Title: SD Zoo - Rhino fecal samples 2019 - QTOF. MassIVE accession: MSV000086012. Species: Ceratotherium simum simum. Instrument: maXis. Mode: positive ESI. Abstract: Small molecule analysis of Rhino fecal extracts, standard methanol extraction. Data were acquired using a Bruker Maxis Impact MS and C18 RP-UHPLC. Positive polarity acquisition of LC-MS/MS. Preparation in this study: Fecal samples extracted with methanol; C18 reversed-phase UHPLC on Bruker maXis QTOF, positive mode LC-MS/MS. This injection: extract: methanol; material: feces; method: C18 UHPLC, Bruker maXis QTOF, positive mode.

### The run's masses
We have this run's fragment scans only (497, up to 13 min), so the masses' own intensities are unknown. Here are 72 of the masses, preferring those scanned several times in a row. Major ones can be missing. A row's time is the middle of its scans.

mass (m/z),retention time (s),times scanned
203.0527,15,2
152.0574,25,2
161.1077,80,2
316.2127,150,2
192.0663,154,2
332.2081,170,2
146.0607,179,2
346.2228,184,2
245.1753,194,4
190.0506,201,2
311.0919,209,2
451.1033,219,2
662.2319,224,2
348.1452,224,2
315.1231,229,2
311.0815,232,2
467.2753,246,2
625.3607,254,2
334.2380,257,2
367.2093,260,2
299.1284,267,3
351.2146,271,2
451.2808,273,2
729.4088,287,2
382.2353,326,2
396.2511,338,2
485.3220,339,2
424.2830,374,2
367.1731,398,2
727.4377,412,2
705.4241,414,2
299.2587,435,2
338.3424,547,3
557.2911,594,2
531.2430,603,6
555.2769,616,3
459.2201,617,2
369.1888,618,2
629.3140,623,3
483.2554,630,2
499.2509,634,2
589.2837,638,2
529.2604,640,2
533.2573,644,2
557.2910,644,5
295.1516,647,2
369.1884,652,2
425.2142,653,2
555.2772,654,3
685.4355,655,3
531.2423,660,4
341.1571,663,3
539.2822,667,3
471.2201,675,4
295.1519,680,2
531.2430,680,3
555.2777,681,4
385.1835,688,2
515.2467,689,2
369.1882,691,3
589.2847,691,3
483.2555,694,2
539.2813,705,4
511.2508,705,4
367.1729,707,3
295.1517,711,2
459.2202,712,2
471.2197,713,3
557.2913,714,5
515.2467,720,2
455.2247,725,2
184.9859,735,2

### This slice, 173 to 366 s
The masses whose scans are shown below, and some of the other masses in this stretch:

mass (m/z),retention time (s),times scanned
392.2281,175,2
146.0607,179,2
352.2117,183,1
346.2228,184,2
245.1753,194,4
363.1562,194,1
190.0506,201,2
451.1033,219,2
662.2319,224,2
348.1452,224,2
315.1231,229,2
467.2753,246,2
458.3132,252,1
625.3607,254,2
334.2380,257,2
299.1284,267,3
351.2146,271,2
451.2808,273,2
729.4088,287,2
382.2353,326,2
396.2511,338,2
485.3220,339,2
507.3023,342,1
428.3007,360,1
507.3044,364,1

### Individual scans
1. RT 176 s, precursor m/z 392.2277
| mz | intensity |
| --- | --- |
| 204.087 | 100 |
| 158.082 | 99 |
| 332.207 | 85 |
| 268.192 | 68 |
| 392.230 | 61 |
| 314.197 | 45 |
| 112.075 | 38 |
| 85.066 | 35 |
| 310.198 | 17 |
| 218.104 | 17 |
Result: Ion C18H34NO8+, likely [M+H]+ of C18H33NO8; structure open. This scan alone may not settle the call.
Peak assignments: 392.230: C18H34NO8+ precursor; 332.207: C16H30NO6+ loss of C2H4O2; 314.197: C16H28NO5+ loss of C2H6O3; 268.192: C15H26NO3+ loss of C3H8O5; 218.104: C9H16NO5+ loss of C9H18O3; 204.087: C8H14NO5+ loss of C10H20O3; 158.082: C7H12NO3+; 112.075: C6H10NO+; 85.066: C5H9O+

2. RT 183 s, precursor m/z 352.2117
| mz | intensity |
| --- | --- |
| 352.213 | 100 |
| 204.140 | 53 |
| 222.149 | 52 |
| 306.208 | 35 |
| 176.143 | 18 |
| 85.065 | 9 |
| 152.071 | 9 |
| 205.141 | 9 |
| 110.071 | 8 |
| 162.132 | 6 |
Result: Ion formula probably C19H30NO5+.
Peak assignments: 352.213: C19H30NO5+ precursor; 306.208: C18H28NO3+ loss of CH2O2; 222.149: C13H20NO2+ loss of C6H10O3; 204.140: C13H18NO+ loss of C6H12O4; 176.143: C12H18N+ loss of C7H12O5; 152.071: C8H10NO2+; 85.065: C5H9O+

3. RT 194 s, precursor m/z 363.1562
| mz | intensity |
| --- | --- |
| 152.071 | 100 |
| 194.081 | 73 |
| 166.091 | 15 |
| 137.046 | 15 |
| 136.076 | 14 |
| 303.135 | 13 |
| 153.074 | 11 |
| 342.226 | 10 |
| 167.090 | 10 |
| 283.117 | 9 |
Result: Ion C18H23N2O6+, likely [M+H]+ of C18H22N2O6; structure open. This scan alone may not settle the call.
Peak assignments: 303.135: C16H19N2O4+ loss of C2H4O2; 283.117: C14H19O6+ loss of C4H4N2; 194.081: C10H12NO3+ loss of C8H11NO3; 152.071: C8H10NO2+; 136.076: C8H10NO+

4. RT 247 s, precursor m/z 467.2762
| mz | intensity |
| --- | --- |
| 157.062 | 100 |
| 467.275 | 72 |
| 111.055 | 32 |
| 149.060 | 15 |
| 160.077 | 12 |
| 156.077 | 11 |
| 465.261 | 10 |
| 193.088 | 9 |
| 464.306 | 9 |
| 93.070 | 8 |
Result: Ion formula probably C24H39N2O7+.
Peak assignments: 467.275: C24H39N2O7+ precursor; 193.088: C11H13O3+; 160.077: C10H10NO+; 157.062: C6H9N2O3+; 149.060: C9H9O2+; 111.055: C5H7N2O+; 93.070: C7H9+

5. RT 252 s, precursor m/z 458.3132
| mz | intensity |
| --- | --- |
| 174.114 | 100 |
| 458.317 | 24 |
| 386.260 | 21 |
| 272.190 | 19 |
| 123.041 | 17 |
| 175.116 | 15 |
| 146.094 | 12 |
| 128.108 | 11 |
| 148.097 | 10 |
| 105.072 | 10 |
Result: Low-mass fragments fit 148.097 C6H14NO3+.

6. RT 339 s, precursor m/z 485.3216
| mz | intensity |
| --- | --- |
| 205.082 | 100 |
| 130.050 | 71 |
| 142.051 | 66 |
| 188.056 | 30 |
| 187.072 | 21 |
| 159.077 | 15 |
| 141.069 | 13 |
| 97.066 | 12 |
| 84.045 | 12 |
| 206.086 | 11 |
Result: [M+H]+ of C25H44N2O7; a weak lead is O=CCCCCCCCCCCCCCCCCC(=O)NC(CCC(=O)NCC(=O)O)C(=O)O or something close to it. Class: Carboxylic acids and derivatives.
Peak assignments: 205.082: C7H13N2O5+; 188.056: C7H10NO5+; 187.072: C7H11N2O4+; 159.077: C6H11N2O3+; 142.051: C6H8NO3+; 130.050: C5H8NO3+; 97.066: C6H9O+; 84.045: C4H6NO+
Structure candidates for C25H44N2O7 [M+H]+, most likely first: O=CCCCCCCCCCCCCCCCCC(=O)NC(CCC(=O)NCC(=O)O)C(=O)O (0.40); other (0.60)

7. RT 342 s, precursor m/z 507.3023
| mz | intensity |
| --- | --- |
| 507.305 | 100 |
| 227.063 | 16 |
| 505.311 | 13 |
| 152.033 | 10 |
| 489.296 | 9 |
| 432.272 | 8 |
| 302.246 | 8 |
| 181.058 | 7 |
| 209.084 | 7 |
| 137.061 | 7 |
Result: Comes out with scan 6, and together they fit one molecule, C25H44N2O7, as [M+H]+ there and [M+Na]+ here. That would make the ion C25H44N2NaO7+.
Peak assignments: 507.305: C25H44N2NaO7+ precursor; 489.296: C25H42N2NaO6+ loss of H2O; 432.272: C23H39NNaO5+ loss of C2H5NO2; 181.058: C6H10N2NaO3+; 152.033: C5H7NNaO3+
Structure candidates for C25H44N2O7 [M+Na]+, most likely first: O=CCCCCCCCCCCCCCCCCC(=O)NC(CCC(=O)NCC(=O)O)C(=O)O (0.35); other (0.65)

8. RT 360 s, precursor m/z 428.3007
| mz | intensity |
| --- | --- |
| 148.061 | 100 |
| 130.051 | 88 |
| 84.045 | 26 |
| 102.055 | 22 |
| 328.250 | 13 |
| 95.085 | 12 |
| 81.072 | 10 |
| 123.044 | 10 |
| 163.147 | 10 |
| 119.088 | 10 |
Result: Ion C23H42NO6+, likely [M+H]+ of C23H41NO6; structure open. Class: Carboxylic acids and derivatives.
Peak assignments: 328.250: C18H34NO4+ loss of C5H8O2; 163.147: C12H19+; 148.061: C5H10NO4+; 130.051: C5H8NO3+; 119.088: C9H11+; 102.055: C4H8NO2+; 95.085: C7H11+; 84.045: C4H6NO+

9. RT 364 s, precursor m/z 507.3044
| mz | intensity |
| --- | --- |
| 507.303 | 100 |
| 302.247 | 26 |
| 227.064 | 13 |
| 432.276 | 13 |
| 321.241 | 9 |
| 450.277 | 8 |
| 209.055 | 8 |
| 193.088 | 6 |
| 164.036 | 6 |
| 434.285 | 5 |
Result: Ion C25H44N2NaO7+, likely [M+Na]+ of C25H44N2O7; structure open. Class: Carboxylic acids and derivatives. This scan alone may not settle the call.
Peak assignments: 507.303: C25H44N2NaO7+ precursor; 227.064: C7H12N2NaO5+; 193.088: C11H13O3+; 164.036: C8H6NO3+
Structure candidates for C25H44N2O7 [M+Na]+, most likely first: O=CCCCCCCCCCCCCCCCCC(=O)NC(CCC(=O)NCC(=O)O)C(=O)O (0.39); other (0.61)

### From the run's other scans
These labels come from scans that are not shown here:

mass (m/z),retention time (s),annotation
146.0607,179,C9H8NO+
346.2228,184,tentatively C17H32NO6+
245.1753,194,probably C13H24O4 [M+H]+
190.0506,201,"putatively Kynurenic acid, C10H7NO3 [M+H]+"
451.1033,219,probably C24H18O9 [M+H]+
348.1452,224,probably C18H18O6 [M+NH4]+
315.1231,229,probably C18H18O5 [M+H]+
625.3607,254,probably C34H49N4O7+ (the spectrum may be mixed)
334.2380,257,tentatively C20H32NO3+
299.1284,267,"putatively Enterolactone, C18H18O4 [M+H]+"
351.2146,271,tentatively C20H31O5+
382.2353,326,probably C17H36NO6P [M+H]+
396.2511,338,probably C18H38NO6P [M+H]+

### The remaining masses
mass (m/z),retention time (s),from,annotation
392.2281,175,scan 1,probably C18H33NO8 [M+H]+
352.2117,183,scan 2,tentatively C19H30NO5+
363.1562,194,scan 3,probably C18H22N2O6 [M+H]+
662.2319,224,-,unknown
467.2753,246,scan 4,tentatively C24H39N2O7+
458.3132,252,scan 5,unknown
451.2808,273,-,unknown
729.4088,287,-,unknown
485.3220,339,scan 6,"tentatively O=CCCCCCCCCCCCCCCCCC(=O)NC(CCC(=O)NCC(=O)O)C(=O)O or an isomer, C25H44N2O7 [M+H]+"
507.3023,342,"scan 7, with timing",probably [M+Na]+ of the molecule that gives 485.3220 (C25H44N2O7)
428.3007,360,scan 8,probably C23H41NO6 [M+H]+
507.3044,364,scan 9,probably C25H44N2O7 [M+Na]+

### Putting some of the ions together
- At 339 s, 2 masses probably come from one molecule, tentatively O=CCCCCCCCCCCCCCCCCC(=O)NC(CCC(=O)NCC(=O)O)C(=O)O or an isomer (C25H44N2O7): 485.3220 [M+H]+ and 507.3023 [M+Na]+.